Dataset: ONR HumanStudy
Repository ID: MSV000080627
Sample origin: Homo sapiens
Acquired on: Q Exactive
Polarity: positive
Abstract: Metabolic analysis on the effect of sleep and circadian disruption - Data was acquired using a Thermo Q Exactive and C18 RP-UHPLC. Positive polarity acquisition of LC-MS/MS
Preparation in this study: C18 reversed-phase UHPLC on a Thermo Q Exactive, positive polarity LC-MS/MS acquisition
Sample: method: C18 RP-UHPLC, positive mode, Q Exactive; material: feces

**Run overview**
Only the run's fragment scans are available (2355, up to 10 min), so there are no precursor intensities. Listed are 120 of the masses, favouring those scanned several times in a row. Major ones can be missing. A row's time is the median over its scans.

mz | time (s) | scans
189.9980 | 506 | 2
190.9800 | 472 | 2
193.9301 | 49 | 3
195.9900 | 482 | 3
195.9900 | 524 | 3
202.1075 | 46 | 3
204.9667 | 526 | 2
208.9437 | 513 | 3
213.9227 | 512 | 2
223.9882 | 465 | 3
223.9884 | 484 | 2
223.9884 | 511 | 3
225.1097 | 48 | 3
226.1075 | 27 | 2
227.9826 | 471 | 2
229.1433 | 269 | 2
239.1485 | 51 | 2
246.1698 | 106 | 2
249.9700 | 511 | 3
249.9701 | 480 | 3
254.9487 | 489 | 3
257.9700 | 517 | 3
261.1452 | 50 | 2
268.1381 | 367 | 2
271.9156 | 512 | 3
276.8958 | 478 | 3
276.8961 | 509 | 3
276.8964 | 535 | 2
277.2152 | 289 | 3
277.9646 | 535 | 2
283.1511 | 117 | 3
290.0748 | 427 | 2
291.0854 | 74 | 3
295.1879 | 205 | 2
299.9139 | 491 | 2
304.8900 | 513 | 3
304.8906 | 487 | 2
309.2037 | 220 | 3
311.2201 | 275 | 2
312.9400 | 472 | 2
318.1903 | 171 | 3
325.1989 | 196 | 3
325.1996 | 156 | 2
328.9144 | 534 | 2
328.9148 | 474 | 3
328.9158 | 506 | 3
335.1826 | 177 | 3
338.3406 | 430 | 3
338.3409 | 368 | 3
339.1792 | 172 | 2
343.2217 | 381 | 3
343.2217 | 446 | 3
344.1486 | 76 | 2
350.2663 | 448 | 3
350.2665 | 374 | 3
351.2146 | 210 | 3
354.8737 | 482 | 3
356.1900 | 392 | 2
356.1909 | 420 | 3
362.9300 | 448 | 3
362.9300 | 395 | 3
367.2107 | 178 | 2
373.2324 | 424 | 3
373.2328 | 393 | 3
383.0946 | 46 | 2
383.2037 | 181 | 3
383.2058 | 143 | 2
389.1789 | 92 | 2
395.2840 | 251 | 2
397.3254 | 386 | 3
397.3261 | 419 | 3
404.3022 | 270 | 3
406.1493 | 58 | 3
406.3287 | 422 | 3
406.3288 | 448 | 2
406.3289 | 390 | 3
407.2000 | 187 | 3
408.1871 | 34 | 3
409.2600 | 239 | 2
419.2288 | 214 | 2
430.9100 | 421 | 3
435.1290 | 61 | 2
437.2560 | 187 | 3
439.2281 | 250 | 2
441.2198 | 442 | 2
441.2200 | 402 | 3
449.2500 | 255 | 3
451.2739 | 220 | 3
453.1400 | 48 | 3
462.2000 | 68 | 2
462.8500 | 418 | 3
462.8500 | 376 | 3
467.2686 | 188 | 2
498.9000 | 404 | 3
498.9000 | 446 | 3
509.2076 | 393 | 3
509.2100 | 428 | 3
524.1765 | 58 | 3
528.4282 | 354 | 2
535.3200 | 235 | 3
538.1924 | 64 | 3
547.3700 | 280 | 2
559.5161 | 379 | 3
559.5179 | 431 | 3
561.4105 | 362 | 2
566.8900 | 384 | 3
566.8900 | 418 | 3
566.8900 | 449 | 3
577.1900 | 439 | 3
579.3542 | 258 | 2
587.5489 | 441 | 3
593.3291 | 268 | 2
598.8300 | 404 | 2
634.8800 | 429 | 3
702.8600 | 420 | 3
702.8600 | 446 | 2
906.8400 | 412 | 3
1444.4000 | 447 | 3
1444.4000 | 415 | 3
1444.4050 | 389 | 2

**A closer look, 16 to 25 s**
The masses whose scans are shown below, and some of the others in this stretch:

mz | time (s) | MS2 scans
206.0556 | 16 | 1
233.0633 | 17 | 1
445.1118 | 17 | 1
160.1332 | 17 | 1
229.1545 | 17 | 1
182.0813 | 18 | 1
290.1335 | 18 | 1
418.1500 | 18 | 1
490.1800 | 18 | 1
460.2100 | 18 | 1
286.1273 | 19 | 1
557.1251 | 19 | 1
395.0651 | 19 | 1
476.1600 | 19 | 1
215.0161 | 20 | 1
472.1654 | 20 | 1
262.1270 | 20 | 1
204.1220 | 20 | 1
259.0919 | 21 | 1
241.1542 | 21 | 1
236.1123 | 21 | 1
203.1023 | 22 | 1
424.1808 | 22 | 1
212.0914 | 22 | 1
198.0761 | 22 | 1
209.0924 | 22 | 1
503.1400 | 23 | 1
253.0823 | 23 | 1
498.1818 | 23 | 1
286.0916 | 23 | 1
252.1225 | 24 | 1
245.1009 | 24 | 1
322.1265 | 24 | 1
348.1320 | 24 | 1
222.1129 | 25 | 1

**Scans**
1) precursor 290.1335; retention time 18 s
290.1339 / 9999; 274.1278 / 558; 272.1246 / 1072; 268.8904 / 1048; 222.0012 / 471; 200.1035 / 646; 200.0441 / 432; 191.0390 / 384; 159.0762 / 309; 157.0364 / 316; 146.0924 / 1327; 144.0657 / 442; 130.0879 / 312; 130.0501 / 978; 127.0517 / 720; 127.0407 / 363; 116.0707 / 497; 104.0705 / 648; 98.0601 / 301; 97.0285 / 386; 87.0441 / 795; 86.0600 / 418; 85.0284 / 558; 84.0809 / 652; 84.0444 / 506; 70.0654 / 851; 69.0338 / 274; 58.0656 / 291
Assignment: Tentative composition C11H20N3O6+. (p = 0.80).
Peak formulas, by exact mass: m/z 290.1339 C11H20N3O6+ precursor | m/z 272.1246 C11H18N3O5+ | m/z 200.1035 C8H14N3O3+ | m/z 159.0762 C6H11N2O3+ | m/z 146.0924 C5H12N3O2+ | m/z 144.0657 C6H10NO3+ | m/z 130.0501 C5H8NO3+ | m/z 116.0707 C5H10NO2+ | m/z 104.0705 C4H10NO2+ | m/z 98.0601 C5H8NO+ | m/z 97.0285 C5H5O2+ | m/z 87.0441 C4H7O2+ | m/z 86.0600 C4H8NO+ | m/z 85.0284 C4H5O2+ | m/z 84.0809 C5H10N+ | m/z 84.0444 C4H6NO+ | m/z 70.0654 C4H8N+ | m/z 69.0338 C4H5O+ | m/z 58.0656 C3H8N+

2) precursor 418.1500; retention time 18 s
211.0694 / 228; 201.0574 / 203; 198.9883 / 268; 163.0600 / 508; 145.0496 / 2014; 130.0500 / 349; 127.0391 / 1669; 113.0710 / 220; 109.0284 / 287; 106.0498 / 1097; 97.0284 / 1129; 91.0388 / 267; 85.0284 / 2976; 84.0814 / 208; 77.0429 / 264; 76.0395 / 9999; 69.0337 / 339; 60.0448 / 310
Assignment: Tentative composition C21H24NO8+. (p = 0.59).
Peak formulas, by exact mass: m/z 163.0600 C6H11O5+ | m/z 145.0496 C6H9O4+ | m/z 127.0391 C6H7O3+ | m/z 106.0498 C3H8NO3+ | m/z 97.0284 C5H5O2+ | m/z 85.0284 C4H5O2+ | m/z 76.0395 C2H6NO2+

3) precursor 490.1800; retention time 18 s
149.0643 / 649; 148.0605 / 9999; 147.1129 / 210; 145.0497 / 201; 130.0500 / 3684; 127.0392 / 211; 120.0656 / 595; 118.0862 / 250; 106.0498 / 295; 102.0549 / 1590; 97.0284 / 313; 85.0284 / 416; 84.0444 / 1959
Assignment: Likely magnesium adduct ion: MgC17H30N4O11+. (p = 0.56)

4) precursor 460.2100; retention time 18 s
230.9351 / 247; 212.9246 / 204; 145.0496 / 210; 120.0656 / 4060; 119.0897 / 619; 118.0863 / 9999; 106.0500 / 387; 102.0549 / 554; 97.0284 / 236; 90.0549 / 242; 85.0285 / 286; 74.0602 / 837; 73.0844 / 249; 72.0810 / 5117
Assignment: Ranked ion formulas (unconfirmed): C28H30NO5+, score 0.30. By mass alone: 120.0656 C4H10NO3+, 118.0863 C5H12NO2+, 102.0549 C4H8NO2+, 74.0602 C3H8NO+, 72.0810 C4H10N+.

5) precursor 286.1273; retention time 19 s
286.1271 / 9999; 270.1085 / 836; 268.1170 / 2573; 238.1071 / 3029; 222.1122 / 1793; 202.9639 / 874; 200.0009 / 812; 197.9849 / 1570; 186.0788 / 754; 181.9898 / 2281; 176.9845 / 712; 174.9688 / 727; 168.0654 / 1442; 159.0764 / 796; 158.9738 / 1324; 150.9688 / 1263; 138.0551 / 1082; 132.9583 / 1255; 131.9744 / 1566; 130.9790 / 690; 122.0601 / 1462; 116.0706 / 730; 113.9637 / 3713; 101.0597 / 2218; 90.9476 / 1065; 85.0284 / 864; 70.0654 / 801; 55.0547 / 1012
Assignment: Tentative composition C11H21NNaO6+. This ion alone may not settle the call.

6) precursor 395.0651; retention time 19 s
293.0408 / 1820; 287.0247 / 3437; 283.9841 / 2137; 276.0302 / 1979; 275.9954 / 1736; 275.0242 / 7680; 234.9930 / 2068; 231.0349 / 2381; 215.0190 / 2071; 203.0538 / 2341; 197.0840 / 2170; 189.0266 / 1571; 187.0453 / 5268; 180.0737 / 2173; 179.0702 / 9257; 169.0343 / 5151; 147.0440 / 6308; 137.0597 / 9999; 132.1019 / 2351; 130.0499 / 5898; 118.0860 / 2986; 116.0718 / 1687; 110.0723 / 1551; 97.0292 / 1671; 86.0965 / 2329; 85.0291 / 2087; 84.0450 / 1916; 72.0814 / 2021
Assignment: Ranked ion formulas (unconfirmed): C15H15N4O7S+, score 0.17. By mass alone: 130.0499 C5H8NO3+, 118.0860 C5H12NO2+, 116.0718 C5H10NO2+, 97.0292 C5H5O2+, 86.0965 C5H12N+, 85.0291 C4H5O2+, 84.0450 C4H6NO+, 72.0814 C4H10N+. Often a marker: 86.0965 (leucine or isoleucine immonium), 84.0450 (glutamate or glutamine fragment); isomers are possible.

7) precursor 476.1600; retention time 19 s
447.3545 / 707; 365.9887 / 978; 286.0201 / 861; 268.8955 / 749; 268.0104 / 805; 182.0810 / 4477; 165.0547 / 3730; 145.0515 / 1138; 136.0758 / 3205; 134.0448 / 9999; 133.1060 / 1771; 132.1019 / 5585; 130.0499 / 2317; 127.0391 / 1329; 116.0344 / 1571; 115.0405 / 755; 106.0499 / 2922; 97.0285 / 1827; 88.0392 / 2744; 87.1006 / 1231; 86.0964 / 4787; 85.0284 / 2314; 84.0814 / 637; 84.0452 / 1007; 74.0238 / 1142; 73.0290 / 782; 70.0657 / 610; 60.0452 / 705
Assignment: By mass alone: 130.0499 C5H8NO3+, 116.0344 C4H6NO3+, 106.0499 C3H8NO3+, 88.0392 C3H6NO2+, 86.0964 C5H12N+, 85.0284 C4H5O2+, 84.0814 C5H10N+, 84.0452 C4H6NO+, 74.0238 C2H4NO2+, 73.0290 C3H5O2+, 70.0657 C4H8N+, 60.0452 C2H6NO+. Often a marker: 86.0964 (leucine or isoleucine immonium); isomers are possible.

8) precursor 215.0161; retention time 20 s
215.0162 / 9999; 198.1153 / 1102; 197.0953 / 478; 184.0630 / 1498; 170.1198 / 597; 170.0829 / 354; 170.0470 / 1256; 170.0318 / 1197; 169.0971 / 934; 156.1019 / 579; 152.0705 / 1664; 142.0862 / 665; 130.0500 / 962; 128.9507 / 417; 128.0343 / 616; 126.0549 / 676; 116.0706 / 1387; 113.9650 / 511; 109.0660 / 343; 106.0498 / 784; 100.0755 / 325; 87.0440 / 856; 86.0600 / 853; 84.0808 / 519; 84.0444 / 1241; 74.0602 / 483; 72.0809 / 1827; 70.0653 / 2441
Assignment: By mass alone: 87.0440 C4H7O2+.

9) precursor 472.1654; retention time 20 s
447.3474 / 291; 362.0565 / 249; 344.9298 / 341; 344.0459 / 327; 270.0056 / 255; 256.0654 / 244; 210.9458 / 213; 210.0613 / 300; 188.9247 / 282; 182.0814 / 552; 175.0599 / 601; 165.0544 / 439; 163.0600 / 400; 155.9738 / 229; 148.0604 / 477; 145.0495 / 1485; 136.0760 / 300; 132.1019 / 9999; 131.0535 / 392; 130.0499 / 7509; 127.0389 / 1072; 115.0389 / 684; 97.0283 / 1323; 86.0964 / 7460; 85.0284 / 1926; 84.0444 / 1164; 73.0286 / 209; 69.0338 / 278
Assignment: Tentative composition C17H30NO14+. (p = 0.67).
Peak formulas, by exact mass: m/z 182.0814 C9H12NO3+ | m/z 175.0599 C7H11O5+ | m/z 165.0544 C9H9O3+ | m/z 163.0600 C6H11O5+ | m/z 148.0604 C5H10NO4+ | m/z 145.0495 C6H9O4+ | m/z 132.1019 C6H14NO2+ | m/z 130.0499 C5H8NO3+ | m/z 127.0389 C6H7O3+ | m/z 115.0389 C5H7O3+ | m/z 97.0283 C5H5O2+ | m/z 86.0964 C5H12N+ | m/z 85.0284 C4H5O2+ | m/z 84.0444 C4H6NO+

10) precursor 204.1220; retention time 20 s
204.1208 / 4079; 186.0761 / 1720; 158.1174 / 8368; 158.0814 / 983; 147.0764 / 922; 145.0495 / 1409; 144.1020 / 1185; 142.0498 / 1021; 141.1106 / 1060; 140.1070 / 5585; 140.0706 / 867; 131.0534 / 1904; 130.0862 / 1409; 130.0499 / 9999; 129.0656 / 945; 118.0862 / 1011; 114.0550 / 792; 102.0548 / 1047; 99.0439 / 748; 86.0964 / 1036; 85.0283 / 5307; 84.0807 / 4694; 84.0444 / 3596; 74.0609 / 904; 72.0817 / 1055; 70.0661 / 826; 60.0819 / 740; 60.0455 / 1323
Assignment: Ion formula C9H18NO4+; adduct and structure open. (p = 0.99).
Peak formulas, by exact mass: m/z 204.1208 C9H18NO4+ precursor | m/z 158.1174 C8H16NO2+ | m/z 158.0814 C7H12NO3+ | m/z 145.0495 C6H9O4+ | m/z 144.1020 C7H14NO2+ | m/z 142.0498 C6H8NO3+ | m/z 140.1070 C8H14NO+ | m/z 140.0706 C7H10NO2+ | m/z 130.0862 C6H12NO2+ | m/z 130.0499 C5H8NO3+ | m/z 118.0862 C5H12NO2+ | m/z 114.0550 C5H8NO2+ | m/z 102.0548 C4H8NO2+ | m/z 99.0439 C5H7O2+ | m/z 86.0964 C5H12N+ | m/z 85.0283 C4H5O2+ | m/z 84.0807 C5H10N+ | m/z 84.0444 C4H6NO+ | m/z 74.0609 C3H8NO+ | m/z 72.0817 C4H10N+ | m/z 70.0661 C4H8N+ | m/z 60.0819 C3H10N+ | m/z 60.0455 C2H6NO+

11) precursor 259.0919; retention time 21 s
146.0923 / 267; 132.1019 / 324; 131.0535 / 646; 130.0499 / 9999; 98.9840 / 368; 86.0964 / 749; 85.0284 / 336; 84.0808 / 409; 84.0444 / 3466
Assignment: Ion formula C10H15N2O6+; adduct and structure open. (p = 1.00). Likely class: Carboxylic acids and derivatives.
Peak formulas, by exact mass: m/z 130.0499 C5H8NO3+ | m/z 86.0964 C5H12N+ | m/z 84.0808 C5H10N+ | m/z 84.0444 C4H6NO+

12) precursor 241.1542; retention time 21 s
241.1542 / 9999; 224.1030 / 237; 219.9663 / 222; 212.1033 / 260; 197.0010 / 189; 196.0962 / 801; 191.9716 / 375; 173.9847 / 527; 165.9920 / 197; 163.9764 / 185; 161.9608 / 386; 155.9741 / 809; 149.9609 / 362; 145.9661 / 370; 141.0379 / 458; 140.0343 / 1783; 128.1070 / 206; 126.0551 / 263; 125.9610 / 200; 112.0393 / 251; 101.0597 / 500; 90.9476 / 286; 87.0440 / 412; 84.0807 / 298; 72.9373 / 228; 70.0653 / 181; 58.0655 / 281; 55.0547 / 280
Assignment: Tentative composition C12H21N2O3+.

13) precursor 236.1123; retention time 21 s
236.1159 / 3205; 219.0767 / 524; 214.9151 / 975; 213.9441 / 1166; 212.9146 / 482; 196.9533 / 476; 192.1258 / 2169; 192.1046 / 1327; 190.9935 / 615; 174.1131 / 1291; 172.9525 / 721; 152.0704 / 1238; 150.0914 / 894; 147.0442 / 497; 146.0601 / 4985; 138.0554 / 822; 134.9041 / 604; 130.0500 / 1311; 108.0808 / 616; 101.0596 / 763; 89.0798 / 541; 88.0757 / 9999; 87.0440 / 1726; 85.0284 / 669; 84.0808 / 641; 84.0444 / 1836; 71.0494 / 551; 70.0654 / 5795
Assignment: Tentative composition C9H18NO6+. (p = 0.61).
Peak formulas, by exact mass: m/z 174.1131 C8H16NO3+ | m/z 152.0704 C8H10NO2+ | m/z 147.0442 C9H7O2+ | m/z 146.0601 C9H8NO+ | m/z 138.0554 C7H8NO2+ | m/z 130.0500 C5H8NO3+ | m/z 108.0808 C7H10N+ | m/z 101.0596 C5H9O2+ | m/z 88.0757 C4H10NO+ | m/z 87.0440 C4H7O2+ | m/z 85.0284 C4H5O2+ | m/z 84.0808 C5H10N+ | m/z 84.0444 C4H6NO+ | m/z 71.0494 C4H7O+ | m/z 70.0654 C4H8N+

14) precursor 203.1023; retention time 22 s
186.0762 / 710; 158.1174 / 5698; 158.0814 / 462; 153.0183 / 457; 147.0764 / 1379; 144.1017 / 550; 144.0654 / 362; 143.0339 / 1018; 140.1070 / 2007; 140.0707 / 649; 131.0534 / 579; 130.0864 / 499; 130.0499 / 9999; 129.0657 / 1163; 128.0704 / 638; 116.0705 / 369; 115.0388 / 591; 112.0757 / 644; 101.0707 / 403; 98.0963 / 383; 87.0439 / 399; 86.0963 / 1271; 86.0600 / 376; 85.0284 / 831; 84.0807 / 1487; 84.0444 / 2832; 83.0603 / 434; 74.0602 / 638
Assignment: Likely formula C8H14N2O4 ([M+H]+, ion C8H15N2O4+). (p = 0.99).
Possible structures for C8H14N2O4 [M+H]+ (probability): propionylglutamine, CCC(=O)NC(CCC(N)=O)C(=O)O, p=0.11 | something else, p=0.89
Peak formulas, by exact mass: m/z 186.0762 C8H12NO4+ | m/z 158.0814 C7H12NO3+ | m/z 147.0764 C5H11N2O3+ | m/z 144.1017 C7H14NO2+ | m/z 143.0339 C6H7O4+ | m/z 140.0707 C7H10NO2+ | m/z 130.0864 C6H12NO2+ | m/z 130.0499 C5H8NO3+ | m/z 129.0657 C5H9N2O2+ | m/z 128.0704 C6H10NO2+ | m/z 115.0388 C5H7O3+ | m/z 112.0757 C6H10NO+ | m/z 101.0707 C4H9N2O+ | m/z 86.0963 C5H12N+ | m/z 85.0284 C4H5O2+ | m/z 84.0807 C5H10N+ | m/z 84.0444 C4H6NO+ | m/z 83.0603 C4H7N2+ | m/z 74.0602 C3H8NO+

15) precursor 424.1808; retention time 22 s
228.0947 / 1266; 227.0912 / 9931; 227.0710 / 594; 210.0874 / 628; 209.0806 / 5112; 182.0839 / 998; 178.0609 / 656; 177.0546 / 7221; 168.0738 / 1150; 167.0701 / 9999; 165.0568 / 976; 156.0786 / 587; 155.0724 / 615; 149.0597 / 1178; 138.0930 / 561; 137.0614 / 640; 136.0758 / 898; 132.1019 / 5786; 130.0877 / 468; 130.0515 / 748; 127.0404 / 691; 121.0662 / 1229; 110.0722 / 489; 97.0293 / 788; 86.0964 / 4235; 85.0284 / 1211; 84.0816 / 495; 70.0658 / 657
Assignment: Ion formula C17H30NO11+; adduct and structure open. (p = 1.00).
Peak formulas, by exact mass: m/z 227.0912 C11H15O5+ | m/z 227.0710 C14H11O3+ | m/z 209.0806 C11H13O4+ | m/z 177.0546 C10H9O3+ | m/z 167.0701 C9H11O3+ | m/z 149.0597 C9H9O2+ | m/z 97.0293 C5H5O2+ | m/z 85.0284 C4H5O2+

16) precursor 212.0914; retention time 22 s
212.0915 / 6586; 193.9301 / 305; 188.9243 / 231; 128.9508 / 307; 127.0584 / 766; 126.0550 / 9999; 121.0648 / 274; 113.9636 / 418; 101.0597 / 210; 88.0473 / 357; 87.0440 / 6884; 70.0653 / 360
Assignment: Likely formula C10H13NO4 ([M+H]+, ion C10H14NO4+). (p = 0.89).
Possible structures for C10H13NO4 [M+H]+ (probability): 4-(3-hydroxy-2-methyl-4-oxo-1-pyridinyl)butanoic acid, Cc1c(O)c(=O)ccn1CCCC(=O)O, p=0.12 | 4-[5-hydroxy-2-(hydroxymethyl)pyridin-1-ium-1-yl]butanoate, O=C([O-])CCC[n+]1cc(O)ccc1CO, p=0.04 | something else, p=0.84
Peak formulas, by exact mass: m/z 212.0915 C10H14NO4+ precursor | m/z 126.0550 C6H8NO2+ | m/z 87.0440 C4H7O2+

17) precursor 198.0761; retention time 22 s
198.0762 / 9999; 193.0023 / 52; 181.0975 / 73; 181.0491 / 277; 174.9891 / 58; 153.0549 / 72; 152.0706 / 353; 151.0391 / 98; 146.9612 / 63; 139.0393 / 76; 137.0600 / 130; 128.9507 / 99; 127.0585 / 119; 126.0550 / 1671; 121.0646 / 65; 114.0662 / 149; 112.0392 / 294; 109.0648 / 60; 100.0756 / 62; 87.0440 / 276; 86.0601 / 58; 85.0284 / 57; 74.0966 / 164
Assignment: Ion formula C9H12NO4+; adduct and structure open. (p = 1.00).
Peak formulas, by exact mass: m/z 198.0762 C9H12NO4+ precursor | m/z 181.0491 C9H9O4+ | m/z 153.0549 C8H9O3+ | m/z 152.0706 C8H10NO2+ | m/z 151.0391 C8H7O3+ | m/z 139.0393 C7H7O3+ | m/z 137.0600 C8H9O2+ | m/z 126.0550 C6H8NO2+ | m/z 112.0392 C5H6NO2+ | m/z 87.0440 C4H7O2+

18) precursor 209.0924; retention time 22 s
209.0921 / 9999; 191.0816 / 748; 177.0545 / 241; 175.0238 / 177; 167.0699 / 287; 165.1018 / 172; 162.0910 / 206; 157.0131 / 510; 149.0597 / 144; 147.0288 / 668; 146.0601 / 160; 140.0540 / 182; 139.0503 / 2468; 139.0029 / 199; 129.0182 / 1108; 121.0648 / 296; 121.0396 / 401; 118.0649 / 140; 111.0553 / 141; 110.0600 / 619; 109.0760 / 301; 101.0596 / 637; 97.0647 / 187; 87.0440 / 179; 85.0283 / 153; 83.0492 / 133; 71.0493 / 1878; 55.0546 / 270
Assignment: Likely formula C10H12N2O3 ([M+H]+, ion C10H13N2O3+). (p = 0.94).
Peak formulas, by exact mass: m/z 209.0921 C10H13N2O3+ precursor | m/z 191.0816 C10H11N2O2+ | m/z 167.0699 C9H11O3+ | m/z 165.1018 C9H13N2O+ | m/z 149.0597 C9H9O2+ | m/z 146.0601 C9H8NO+ | m/z 139.0503 C6H7N2O2+ | m/z 121.0648 C8H9O+ | m/z 121.0396 C6H5N2O+ | m/z 118.0649 C8H8N+ | m/z 111.0553 C5H7N2O+ | m/z 110.0600 C6H8NO+ | m/z 109.0760 C6H9N2+ | m/z 101.0596 C5H9O2+ | m/z 97.0647 C6H9O+ | m/z 87.0440 C4H7O2+ | m/z 85.0283 C4H5O2+ | m/z 83.0492 C5H7O+ | m/z 71.0493 C4H7O+ | m/z 55.0546 C4H7+

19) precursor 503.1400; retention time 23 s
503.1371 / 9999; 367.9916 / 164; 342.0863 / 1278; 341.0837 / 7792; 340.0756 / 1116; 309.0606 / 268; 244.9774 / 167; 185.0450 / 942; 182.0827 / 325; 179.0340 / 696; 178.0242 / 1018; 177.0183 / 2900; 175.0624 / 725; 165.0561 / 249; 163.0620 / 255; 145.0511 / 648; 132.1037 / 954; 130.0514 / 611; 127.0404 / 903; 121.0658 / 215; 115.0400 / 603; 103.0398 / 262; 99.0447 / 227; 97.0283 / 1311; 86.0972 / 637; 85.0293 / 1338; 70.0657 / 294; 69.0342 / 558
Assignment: Likely formula C19H28O14 ([M+Na]+, ion C19H28NaO14+). (p = 0.94). Likely class: Organooxygen compounds.
Possible structures for C19H28O14 [M+Na]+ (probability): COc1cc(O)cc(OC2OC(CO)C(O)C(O)C2O)c1OC1OC(CO)C(O)C(O)C1O (in silico), p=0.11 | COc1c(OC2OC(CO)C(O)C(O)C2O)ccc(OC2OC(CO)C(O)C(O)C2O)c1O (in silico), p=0.04 | COc1cc(OC2OC(CO)C(O)C(O)C2O)cc(O)c1OC1OC(CO)C(O)C(O)C1O (in silico), p=0.04 | something else, p=0.81
Peak formulas, by exact mass: m/z 503.1371 C19H28NaO14+ precursor | m/z 341.0837 C13H18NaO9+ | m/z 185.0450 C8H9O5+ | m/z 179.0340 C9H7O4+ | m/z 177.0183 C9H5O4+ | m/z 115.0400 C5H7O3+ | m/z 97.0283 C5H5O2+ | m/z 85.0293 C4H5O2+ | m/z 69.0342 C4H5O+

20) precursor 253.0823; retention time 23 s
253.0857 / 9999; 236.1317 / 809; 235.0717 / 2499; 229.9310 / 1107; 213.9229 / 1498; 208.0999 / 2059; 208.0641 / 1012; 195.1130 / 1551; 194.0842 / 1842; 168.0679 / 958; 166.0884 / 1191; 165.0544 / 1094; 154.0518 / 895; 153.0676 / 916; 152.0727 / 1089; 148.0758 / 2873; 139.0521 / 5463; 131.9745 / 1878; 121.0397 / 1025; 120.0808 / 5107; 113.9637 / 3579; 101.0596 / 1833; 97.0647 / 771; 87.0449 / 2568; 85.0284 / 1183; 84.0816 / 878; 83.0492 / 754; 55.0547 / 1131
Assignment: Mass differences fit H2O to 235.0717, C5H8O4 to 121.0397. By mass alone: 120.0808 C8H10N+, 87.0449 C4H7O2+, 85.0284 C4H5O2+, 84.0816 C5H10N+, 55.0547 C4H7+. Often a marker: 120.0808 (phenylalanine immonium), 84.0816 (lysine or pipecolate immonium); isomers are possible.

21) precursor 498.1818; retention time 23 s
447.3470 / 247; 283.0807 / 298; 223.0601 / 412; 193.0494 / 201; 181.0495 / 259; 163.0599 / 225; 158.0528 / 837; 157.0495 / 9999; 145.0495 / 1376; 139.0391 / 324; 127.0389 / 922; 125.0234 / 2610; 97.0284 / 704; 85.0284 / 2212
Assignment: Comes out with scan 19, and together they fit one molecule, C19H28O14, as [M+Na]+ there and [M+NH4]+ here. So this ion is probably C19H32NO14+.
Peak formulas, by exact mass: m/z 223.0601 C11H11O5+ | m/z 181.0495 C9H9O4+ | m/z 163.0599 C6H11O5+ | m/z 157.0495 C7H9O4+ | m/z 145.0495 C6H9O4+ | m/z 139.0391 C7H7O3+ | m/z 127.0389 C6H7O3+ | m/z 97.0284 C5H5O2+ | m/z 85.0284 C4H5O2+

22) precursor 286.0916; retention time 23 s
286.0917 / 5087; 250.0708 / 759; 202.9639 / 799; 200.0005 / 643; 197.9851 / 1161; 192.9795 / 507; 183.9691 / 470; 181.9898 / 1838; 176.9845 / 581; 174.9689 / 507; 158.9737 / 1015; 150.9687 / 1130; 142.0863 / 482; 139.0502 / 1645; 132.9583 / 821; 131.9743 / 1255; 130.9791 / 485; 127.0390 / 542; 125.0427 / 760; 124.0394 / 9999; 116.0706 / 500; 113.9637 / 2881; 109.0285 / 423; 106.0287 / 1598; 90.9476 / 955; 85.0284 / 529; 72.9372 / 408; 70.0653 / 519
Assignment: Likely formula C12H15NO7 ([M+H]+, ion C12H16NO7+). (p = 0.87).
Peak formulas, by exact mass: m/z 286.0917 C12H16NO7+ precursor | m/z 250.0708 C12H12NO5+ | m/z 142.0863 C7H12NO2+ | m/z 127.0390 C6H7O3+ | m/z 124.0394 C6H6NO2+ | m/z 116.0706 C5H10NO2+ | m/z 109.0285 C6H5O2+ | m/z 106.0287 C6H4NO+ | m/z 85.0284 C4H5O2+ | m/z 70.0653 C4H8N+

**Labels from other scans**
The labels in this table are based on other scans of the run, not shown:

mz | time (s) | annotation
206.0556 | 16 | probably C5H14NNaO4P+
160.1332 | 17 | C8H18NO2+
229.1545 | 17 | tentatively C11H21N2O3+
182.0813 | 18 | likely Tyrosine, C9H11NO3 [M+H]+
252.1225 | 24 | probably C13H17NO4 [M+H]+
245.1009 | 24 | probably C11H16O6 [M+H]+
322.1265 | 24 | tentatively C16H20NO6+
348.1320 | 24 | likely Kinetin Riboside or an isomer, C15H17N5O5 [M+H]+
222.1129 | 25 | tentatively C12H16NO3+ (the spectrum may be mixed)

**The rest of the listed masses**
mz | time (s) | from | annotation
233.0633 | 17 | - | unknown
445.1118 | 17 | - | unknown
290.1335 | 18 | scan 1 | tentatively C11H20N3O6+
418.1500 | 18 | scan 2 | tentatively C21H24NO8+
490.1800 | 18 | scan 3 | probably a magnesium adduct ion
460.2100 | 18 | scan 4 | unknown
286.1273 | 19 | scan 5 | tentatively C11H21NNaO6+
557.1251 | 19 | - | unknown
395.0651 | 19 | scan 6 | unknown
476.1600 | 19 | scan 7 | unknown
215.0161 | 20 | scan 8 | unknown
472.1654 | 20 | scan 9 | tentatively C17H30NO14+
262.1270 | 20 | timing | probably [M+NH4]+ of the molecule that gives 245.1009 (C11H16O6)
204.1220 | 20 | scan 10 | C9H18NO4+
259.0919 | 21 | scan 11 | C10H15N2O6+
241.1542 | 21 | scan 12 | tentatively C12H21N2O3+
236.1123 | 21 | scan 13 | tentatively C9H18NO6+
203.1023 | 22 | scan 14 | probably C8H14N2O4 [M+H]+
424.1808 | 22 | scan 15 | C17H30NO11+
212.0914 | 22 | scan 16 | probably C10H13NO4 [M+H]+
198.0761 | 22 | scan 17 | C9H12NO4+
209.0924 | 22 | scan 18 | probably C10H12N2O3 [M+H]+
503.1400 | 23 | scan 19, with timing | probably [M+Na]+ of the molecule that gives 498.1818 (C19H28O14)
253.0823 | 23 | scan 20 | unknown
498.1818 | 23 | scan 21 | probably C19H28O14 [M+NH4]+
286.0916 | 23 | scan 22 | probably C12H15NO7 [M+H]+

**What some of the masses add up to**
- At 23 s, 2 masses probably come from one molecule, C19H28O14: 498.1818 [M+NH4]+ and 503.1400 [M+Na]+.
- At 24 s, 2 masses probably come from one molecule, C11H16O6: 245.1009 [M+H]+ and 262.1270 [M+NH4]+.